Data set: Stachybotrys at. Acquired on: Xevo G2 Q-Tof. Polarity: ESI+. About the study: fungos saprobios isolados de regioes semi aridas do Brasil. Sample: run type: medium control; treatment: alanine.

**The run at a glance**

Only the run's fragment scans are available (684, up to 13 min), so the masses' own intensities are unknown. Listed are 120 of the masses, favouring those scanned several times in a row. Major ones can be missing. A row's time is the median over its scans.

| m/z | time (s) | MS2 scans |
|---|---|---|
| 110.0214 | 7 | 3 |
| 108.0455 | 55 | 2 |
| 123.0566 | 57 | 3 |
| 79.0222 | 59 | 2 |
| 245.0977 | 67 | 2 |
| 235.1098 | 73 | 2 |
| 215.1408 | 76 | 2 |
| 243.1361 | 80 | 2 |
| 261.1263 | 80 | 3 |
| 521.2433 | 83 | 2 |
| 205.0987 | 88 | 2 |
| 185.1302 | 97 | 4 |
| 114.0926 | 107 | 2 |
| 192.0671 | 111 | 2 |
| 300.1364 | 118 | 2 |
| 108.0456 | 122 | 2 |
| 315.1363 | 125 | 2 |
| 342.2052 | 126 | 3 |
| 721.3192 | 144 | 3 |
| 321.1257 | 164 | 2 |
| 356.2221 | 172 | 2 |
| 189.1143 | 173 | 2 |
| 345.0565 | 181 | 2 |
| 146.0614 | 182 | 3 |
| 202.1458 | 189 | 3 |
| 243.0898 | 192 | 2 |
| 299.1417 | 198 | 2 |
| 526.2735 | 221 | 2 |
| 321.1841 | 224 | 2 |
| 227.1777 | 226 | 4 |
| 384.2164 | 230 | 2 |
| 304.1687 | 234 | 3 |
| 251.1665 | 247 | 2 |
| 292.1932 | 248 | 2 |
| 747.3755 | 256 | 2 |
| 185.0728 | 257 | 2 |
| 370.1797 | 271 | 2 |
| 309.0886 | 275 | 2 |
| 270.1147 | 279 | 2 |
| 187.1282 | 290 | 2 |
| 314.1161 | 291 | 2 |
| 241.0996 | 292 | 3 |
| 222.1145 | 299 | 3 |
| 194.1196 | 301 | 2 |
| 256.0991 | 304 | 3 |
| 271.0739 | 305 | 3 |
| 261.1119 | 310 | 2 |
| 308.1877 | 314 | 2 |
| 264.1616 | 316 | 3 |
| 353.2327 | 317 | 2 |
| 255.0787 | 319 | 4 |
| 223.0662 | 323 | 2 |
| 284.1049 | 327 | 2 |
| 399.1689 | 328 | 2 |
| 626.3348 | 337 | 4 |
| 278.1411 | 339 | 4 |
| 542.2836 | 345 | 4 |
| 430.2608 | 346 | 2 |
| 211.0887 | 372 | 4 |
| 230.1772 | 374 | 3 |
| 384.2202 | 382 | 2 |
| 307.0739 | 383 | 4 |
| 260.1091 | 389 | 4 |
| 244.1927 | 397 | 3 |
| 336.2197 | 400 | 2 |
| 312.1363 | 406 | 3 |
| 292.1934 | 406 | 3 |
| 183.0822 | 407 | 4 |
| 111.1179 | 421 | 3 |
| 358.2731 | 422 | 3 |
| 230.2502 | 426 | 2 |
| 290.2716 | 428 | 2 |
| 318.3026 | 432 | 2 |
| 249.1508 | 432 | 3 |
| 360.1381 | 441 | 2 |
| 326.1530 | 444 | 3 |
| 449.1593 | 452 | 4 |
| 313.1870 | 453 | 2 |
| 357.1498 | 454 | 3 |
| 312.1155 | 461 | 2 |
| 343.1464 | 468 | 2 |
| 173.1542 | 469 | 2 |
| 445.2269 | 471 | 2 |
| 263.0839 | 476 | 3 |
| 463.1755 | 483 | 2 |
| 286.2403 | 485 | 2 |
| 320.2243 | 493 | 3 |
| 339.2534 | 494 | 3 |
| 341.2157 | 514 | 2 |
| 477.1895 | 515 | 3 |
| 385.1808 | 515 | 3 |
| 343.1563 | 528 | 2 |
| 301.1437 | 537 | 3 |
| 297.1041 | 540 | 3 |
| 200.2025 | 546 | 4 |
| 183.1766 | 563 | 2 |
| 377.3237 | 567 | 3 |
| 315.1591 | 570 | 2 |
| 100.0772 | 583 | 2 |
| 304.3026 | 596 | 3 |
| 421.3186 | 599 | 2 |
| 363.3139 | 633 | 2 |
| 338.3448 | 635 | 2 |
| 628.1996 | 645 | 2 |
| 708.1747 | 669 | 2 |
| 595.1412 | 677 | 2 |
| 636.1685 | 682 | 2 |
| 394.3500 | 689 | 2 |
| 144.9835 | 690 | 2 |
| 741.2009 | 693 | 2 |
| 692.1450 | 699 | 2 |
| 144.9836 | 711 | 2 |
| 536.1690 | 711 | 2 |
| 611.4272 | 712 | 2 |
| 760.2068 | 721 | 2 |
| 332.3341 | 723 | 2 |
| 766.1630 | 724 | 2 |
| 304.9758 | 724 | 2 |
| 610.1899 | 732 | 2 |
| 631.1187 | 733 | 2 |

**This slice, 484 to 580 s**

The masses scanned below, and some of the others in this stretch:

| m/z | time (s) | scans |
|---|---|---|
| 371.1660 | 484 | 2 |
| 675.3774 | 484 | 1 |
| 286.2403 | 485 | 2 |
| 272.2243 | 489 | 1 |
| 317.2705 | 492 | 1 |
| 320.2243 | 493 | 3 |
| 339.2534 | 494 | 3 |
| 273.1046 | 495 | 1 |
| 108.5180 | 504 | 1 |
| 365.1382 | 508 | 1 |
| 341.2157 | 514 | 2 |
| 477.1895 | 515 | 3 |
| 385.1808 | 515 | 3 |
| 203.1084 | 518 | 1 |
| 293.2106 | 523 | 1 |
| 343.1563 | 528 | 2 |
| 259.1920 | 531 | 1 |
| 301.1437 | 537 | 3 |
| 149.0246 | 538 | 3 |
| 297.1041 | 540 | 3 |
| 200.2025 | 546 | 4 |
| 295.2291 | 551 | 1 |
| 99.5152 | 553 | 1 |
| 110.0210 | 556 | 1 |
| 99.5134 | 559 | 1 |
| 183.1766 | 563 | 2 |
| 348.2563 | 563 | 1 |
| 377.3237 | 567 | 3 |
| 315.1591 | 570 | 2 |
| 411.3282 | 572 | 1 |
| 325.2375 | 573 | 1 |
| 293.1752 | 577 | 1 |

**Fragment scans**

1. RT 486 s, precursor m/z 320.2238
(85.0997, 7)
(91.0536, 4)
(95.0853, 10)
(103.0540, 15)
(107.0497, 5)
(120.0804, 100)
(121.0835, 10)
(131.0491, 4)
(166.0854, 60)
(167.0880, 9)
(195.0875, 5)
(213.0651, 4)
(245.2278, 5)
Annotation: Formula C19H29NO3, ion [M+H]+. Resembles Phe-C10:0 (CCCCCCCCCC(=O)NC(Cc1ccccc1)C(=O)O) but not peak for peak; possibly an isomer.
Peak formulas, by exact mass:
166.0854 = C9H12NO2+
131.0491 = C9H7O+
120.0804 = C8H10N+
107.0497 = C7H7O+
103.0540 = C8H7+
95.0853 = C7H11+

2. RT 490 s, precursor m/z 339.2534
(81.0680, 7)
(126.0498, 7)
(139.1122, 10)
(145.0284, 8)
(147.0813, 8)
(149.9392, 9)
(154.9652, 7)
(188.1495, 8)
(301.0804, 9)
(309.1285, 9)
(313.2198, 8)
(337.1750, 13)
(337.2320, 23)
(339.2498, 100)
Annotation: Fragments with one fitting formula: 139.1122 C9H15O+. No confident formula. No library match.

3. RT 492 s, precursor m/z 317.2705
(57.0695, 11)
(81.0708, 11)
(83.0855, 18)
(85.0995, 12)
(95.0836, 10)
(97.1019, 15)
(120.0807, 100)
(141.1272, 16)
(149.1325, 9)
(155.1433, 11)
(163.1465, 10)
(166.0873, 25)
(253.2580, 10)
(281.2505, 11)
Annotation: Fragments with one fitting formula: 155.1433 C10H19O+, 120.0807 C8H10N+, 97.1019 C7H13+, 83.0855 C6H11+, 57.0695 C4H9+. Often a marker: 120.0807 (phenylalanine immonium); isomers are possible. No confident formula. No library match.

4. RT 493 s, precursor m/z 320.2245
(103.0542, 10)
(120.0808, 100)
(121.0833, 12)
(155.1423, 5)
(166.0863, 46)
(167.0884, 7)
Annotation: C19H29NO3, seen as [M+H]+. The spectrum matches Phe-C10:0, CCCCCCCCCC(=O)NC(Cc1ccccc1)C(=O)O (MSI level 2).
Peak formulas, by exact mass:
166.0863 = C9H12NO2+
155.1423 = C10H19O+
120.0808 = C8H10N+ phenylalanine immonium
103.0542 = C8H7+

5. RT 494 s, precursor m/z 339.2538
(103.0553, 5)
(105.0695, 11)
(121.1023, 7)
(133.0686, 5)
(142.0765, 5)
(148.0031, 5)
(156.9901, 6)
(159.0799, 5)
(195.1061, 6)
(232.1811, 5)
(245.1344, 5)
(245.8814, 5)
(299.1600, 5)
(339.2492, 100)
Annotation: Composition C18H36NaO4+; not identified further. This ion alone may not settle the call.

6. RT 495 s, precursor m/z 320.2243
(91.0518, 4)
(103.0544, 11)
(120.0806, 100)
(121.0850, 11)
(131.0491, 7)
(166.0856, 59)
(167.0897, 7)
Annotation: Level 3: C19H29NO3 | [M+H]+ | Phe-C10:0 or isomer | CCCCCCCCCC(=O)NC(Cc1ccccc1)C(=O)O.
Peak formulas, by exact mass:
166.0856 = C9H12NO2+
131.0491 = C9H7O+
120.0806 = C8H10N+
103.0544 = C8H7+

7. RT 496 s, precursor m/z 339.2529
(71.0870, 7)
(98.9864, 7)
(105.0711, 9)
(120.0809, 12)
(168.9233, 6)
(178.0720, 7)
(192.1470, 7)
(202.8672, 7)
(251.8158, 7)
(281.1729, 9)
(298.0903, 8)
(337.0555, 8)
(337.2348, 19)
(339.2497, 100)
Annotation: Fragments with one fitting formula: 120.0809 C8H10N+. Often a marker: 120.0809 (phenylalanine immonium); isomers are possible. No confident formula. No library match.

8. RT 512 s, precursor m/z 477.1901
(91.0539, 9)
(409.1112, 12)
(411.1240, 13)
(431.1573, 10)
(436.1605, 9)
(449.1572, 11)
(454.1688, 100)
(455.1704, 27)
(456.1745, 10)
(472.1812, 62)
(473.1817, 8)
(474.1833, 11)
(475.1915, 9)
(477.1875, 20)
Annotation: Fragments with one fitting formula: 91.0539 C7H7+. No confident formula. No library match.

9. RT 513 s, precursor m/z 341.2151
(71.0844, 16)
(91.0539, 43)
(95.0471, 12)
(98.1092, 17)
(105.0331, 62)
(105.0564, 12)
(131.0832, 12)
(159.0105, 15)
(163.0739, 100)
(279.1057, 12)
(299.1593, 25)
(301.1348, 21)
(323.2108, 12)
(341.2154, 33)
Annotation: Composition C22H29O3+; not identified further.
Peak formulas, by exact mass:
163.0739 = C10H11O2+
105.0331 = C7H5O+
91.0539 = C7H7+
71.0844 = C5H11+

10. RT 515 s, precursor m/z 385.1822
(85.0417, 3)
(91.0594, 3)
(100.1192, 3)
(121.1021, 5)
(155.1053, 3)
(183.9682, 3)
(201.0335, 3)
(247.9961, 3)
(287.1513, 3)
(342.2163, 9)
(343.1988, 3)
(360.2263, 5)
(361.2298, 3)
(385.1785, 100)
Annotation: No confident formula. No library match.

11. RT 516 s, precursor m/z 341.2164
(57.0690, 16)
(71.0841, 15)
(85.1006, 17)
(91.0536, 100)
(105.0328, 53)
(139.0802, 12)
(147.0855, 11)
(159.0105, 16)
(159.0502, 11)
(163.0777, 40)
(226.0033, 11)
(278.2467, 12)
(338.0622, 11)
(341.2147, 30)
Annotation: Best ion formula, uncertain: C22H29O3+. A better scan would help confirm this.
Peak formulas, by exact mass:
105.0328 = C7H5O+
91.0536 = C7H7+
85.1006 = C6H13+
57.0690 = C4H9+

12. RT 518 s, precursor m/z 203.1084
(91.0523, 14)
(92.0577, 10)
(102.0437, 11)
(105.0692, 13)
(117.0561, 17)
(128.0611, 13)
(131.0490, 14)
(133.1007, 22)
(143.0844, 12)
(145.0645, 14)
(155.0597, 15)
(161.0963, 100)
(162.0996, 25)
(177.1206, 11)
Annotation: Ion C13H15O2+, likely [M+H]+ of C13H14O2; structure open.
Peak formulas, by exact mass:
161.0963 = C11H13O+ loss of C2H2O
145.0645 = C10H9O+ loss of C3H6O
143.0844 = C11H11+ loss of C2H4O2
133.1007 = C10H13+ loss of C3H2O2
131.0490 = C9H7O+ loss of C4H8O
128.0611 = C10H8+•
105.0692 = C8H9+ loss of C5H6O2
Structure candidates for C13H14O2 [M+H]+, most likely first:
octadecanoyl-[ACP], C=C(C)C1Cc2cc(C(C)=O)ccc2O1: 0.21
CC(=O)c1ccc2c(c1)C=CC(C)(C)O2: 0.04
none of these: 0.75

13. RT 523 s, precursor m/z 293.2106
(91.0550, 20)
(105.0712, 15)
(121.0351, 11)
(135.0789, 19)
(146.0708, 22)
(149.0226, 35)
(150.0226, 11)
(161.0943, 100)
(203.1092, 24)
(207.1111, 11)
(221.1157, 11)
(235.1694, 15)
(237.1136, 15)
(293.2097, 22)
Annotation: Fragments with one fitting formula: 91.0550 C7H7+. Often a marker: 91.0550 (benzyl or tropylium); isomers are possible. No confident formula. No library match.

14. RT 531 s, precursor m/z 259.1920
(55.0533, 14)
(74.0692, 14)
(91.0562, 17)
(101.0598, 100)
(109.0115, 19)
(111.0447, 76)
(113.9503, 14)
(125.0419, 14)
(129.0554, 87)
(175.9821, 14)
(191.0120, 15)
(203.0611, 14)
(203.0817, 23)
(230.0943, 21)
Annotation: [M+H]+ of C14H26O4; best candidate, uncertain: dibutyladipate, CCCCOC(=O)CCCCC(=O)OCCCC.

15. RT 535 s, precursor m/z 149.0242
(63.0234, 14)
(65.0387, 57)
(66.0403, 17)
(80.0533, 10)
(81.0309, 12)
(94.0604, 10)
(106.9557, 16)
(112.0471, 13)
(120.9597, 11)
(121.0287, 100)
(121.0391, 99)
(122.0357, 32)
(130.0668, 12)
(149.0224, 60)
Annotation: Composition C8H5O3+; not identified further.

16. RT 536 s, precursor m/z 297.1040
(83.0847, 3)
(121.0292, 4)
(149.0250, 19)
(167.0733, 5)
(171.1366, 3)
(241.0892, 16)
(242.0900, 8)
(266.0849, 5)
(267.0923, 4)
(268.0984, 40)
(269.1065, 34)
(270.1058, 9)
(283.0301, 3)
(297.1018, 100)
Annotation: Mass differences fit CO to 269.1065. Fragments with one fitting formula: 83.0847 C6H11+. Ranked ion formulas (unconfirmed): C12H17N4O3S+, score 0.29; C20H13N2O+, score 0.21. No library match.

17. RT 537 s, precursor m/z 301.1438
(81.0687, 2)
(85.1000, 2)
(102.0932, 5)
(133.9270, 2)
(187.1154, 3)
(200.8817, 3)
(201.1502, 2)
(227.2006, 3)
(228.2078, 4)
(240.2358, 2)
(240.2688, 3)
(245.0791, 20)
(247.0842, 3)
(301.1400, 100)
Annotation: Tentatively Dibutyl phthalate, CCCCOC(=O)c1ccccc1C(=O)OCCCC or a related isomer (C16H22O4, [M+Na]+).

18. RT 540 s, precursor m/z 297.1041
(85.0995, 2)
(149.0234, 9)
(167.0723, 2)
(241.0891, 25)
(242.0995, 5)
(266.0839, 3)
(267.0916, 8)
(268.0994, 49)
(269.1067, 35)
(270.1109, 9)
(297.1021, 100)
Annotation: Best ion formula, uncertain: C20H13N2O+.
Peak formulas, by exact mass:
297.1021 = C20H13N2O+ precursor
269.1067 = C19H13N2+ loss of CO
268.0994 = C19H12N2+•
267.0916 = C19H11N2+ loss of CH2O
241.0891 = C18H11N+•

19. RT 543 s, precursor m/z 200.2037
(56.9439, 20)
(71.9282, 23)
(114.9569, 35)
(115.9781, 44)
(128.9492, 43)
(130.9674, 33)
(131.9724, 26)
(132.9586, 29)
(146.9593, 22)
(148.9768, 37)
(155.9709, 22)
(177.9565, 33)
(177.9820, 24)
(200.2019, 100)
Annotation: No confident formula. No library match.

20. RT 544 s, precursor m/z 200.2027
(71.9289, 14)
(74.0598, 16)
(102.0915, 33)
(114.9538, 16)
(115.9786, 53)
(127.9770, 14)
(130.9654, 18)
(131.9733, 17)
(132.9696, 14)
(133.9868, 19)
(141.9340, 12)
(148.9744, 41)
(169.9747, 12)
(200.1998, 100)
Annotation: Best ion formula, uncertain: C12H26NO+. Some main peaks are unassigned, so the spectrum may be mixed.

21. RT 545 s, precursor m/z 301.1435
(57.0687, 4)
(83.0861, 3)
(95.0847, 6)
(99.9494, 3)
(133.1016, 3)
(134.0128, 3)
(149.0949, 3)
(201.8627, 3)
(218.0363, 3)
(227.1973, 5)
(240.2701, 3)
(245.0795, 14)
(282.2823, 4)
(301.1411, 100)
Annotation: Best ion formula, uncertain: C16H22NaO4+.

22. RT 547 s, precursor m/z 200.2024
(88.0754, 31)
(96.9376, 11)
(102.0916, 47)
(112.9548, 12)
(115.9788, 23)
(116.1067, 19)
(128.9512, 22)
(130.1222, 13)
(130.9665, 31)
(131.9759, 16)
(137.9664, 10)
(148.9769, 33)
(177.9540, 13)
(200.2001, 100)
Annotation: Ion C12H26NO+, likely [M+H]+ of C12H25NO; structure open.

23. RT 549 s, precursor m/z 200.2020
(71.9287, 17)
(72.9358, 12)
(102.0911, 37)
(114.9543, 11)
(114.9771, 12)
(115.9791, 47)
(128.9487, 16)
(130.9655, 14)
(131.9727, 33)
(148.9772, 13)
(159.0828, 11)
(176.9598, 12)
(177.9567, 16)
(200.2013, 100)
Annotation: Best ion formula, uncertain: C12H26NO+. A better scan would help confirm this. Some main peaks are unassigned, so the spectrum may be mixed.

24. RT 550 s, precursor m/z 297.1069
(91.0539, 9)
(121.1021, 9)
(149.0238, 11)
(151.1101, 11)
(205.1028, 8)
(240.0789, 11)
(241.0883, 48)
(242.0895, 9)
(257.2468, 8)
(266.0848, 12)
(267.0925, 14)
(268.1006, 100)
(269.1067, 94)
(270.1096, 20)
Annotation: Ion C20H13N2O+, likely [M+H]+ of C20H12N2O; structure open.
Peak formulas, by exact mass:
269.1067 = C19H13N2+ loss of CO
267.0925 = C19H11N2+ loss of CH2O
266.0848 = C19H10N2+•
241.0883 = C18H11N+•
240.0789 = C18H10N+ loss of C2H3NO
Structure candidates for C20H12N2O [M+H]+, most likely first:
14H-quinolino[3,2-c]acridin-5-one, O=c1c2ccccc2[nH]c2c1ccc1cc3ccccc3nc12: 0.11
14H-phenanthro[10,9-b]quinoxalin-1-one, O=c1cccc2c3ccccc3c3nc4ccccc4[nH]c3c12: 0.09
O=Cc1cccc2cn3ccc4c5ccccc5nc-4c3cc12 (in silico): 0.04
none of these: 0.76

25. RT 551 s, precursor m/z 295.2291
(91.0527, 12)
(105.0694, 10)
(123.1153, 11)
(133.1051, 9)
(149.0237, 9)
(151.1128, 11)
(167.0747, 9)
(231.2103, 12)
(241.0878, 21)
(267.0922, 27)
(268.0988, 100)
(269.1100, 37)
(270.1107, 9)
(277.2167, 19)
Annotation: Best ion formula, uncertain: C18H31O3+. Some main peaks are unassigned, so the spectrum may be mixed.

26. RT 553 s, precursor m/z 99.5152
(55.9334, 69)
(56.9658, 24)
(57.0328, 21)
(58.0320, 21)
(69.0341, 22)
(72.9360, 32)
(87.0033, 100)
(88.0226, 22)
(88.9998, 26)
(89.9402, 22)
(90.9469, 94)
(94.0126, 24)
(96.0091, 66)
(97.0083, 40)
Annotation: No confident formula. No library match.

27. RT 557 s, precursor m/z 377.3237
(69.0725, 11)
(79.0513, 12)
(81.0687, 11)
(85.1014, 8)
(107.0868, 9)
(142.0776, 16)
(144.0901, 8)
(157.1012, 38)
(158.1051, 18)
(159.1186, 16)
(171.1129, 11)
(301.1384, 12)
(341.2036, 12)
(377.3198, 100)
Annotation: Best ion formula, uncertain: C28H41+. This spectrum alone may not be enough to confirm it.

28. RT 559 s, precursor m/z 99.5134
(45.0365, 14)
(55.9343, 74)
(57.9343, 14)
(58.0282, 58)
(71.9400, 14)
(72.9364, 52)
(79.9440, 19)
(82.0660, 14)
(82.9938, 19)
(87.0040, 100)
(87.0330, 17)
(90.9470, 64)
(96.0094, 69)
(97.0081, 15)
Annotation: No confident formula. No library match.

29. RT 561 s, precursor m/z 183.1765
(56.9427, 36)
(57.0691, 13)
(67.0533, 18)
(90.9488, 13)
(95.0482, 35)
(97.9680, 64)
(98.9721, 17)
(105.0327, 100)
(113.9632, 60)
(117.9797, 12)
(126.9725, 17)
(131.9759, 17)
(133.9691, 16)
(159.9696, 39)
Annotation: Best ion formula, uncertain: C12H23O+. This spectrum alone may not be enough to confirm it. Some main peaks are unassigned, so the spectrum may be mixed.

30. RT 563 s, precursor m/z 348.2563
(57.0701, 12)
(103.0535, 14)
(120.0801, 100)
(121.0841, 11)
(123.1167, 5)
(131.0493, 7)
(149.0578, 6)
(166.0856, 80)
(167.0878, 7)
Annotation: Composition C21H34NO3+; not identified further. Class: Carboxylic acids and derivatives.
Peak formulas, by exact mass:
166.0856 = C9H12NO2+
131.0493 = C9H7O+
123.1167 = C9H15+
120.0801 = C8H10N+
103.0535 = C8H7+
57.0701 = C4H9+

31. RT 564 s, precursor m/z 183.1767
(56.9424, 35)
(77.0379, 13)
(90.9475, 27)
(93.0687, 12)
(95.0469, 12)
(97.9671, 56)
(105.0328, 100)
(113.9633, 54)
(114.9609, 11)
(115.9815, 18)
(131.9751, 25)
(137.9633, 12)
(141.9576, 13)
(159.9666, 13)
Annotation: Best ion formula, uncertain: C12H23O+. This spectrum alone may not be enough to confirm it. Some main peaks are unassigned, so the spectrum may be mixed.

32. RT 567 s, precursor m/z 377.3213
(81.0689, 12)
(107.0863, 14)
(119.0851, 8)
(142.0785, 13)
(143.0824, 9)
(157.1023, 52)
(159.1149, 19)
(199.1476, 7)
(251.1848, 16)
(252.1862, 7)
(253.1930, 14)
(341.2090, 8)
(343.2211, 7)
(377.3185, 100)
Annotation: Fragments with one fitting formula: 119.0851 C9H11+, 81.0689 C6H9+. No confident formula. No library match.

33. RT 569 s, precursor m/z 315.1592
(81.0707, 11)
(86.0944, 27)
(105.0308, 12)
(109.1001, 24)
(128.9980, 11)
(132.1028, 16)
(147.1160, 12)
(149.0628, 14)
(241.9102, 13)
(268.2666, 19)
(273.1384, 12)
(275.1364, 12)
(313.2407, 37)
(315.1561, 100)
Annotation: Fragments with one fitting formula: 147.1160 C11H15+, 81.0707 C6H9+. No confident formula. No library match.

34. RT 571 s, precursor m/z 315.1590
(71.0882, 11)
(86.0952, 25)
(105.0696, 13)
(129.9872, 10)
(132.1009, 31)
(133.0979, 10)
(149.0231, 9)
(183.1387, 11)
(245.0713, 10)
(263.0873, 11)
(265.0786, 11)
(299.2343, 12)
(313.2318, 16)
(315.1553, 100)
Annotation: Fragments with one fitting formula: 105.0696 C8H9+, 86.0952 C5H12N+. Often a marker: 86.0952 (leucine or isoleucine immonium); isomers are possible. No confident formula. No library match.

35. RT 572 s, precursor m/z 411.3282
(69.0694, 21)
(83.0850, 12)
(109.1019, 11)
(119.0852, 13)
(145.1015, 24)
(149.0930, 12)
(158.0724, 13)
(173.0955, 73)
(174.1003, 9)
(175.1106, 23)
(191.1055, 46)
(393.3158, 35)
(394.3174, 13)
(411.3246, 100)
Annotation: Composition C28H43O2+; not identified further. Class: Steroids and steroid derivatives.
Peak formulas, by exact mass:
411.3246 = C28H43O2+ precursor
393.3158 = C28H41O+ loss of H2O
191.1055 = C12H15O2+
175.1106 = C12H15O+
173.0955 = C12H13O+
158.0724 = C11H10O+•
145.1015 = C11H13+
119.0852 = C9H11+
109.1019 = C8H13+
83.0850 = C6H11+
69.0694 = C5H9+

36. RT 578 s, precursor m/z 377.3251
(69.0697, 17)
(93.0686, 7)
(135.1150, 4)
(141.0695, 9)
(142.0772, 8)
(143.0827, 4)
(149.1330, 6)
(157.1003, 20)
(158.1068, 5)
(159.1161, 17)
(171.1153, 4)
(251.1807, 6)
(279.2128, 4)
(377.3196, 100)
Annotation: Best ion formula, uncertain: C28H41+. A better scan would help confirm this.
Peak formulas, by exact mass:
377.3196 = C28H41+ precursor
171.1153 = C13H15+
159.1161 = C12H15+
157.1003 = C12H13+
149.1330 = C11H17+
142.0772 = C11H10+•
141.0695 = C11H9+
93.0686 = C7H9+
69.0697 = C5H9+

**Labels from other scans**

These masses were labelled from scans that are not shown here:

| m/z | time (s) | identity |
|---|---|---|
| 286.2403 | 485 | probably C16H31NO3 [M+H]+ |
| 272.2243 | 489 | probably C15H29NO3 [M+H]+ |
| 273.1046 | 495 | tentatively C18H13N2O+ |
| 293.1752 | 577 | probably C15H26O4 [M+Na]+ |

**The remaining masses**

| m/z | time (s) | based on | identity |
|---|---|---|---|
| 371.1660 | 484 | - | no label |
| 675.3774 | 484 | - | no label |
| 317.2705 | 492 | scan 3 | no label |
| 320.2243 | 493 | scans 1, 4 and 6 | putatively Phe-C10:0, C19H29NO3 [M+H]+ |
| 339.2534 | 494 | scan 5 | probably C18H36NaO4+ |
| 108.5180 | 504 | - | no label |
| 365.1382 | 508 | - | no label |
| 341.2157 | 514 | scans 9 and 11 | C22H29O3+ |
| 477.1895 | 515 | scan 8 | no label |
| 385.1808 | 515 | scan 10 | no label |
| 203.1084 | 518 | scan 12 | probably C13H14O2 [M+H]+ |
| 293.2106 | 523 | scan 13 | no label |
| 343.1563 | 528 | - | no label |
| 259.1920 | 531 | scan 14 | tentatively dibutyladipate, C14H26O4 [M+H]+, usually a lab contaminant |
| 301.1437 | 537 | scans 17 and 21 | tentatively Dibutyl phthalate or an isomer, C16H22O4 [M+Na]+, usually a lab contaminant |
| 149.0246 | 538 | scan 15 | probably C8H5O3+ |
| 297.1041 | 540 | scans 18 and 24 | probably C20H12N2O [M+H]+ |
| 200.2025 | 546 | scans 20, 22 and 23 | probably C12H25NO [M+H]+ |
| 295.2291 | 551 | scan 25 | tentatively C18H31O3+ (the spectrum may be mixed) |
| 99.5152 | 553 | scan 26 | no label |
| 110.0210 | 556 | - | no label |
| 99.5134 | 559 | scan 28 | no label |
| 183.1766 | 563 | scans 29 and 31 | tentatively C12H23O+ (the spectrum may be mixed) |
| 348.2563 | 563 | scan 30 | C21H34NO3+ |
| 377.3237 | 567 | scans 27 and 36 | tentatively C28H41+ |
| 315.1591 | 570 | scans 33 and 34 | no label |
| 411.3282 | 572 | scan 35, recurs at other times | C28H43O2+ (perhaps background, or a peak's tail) |
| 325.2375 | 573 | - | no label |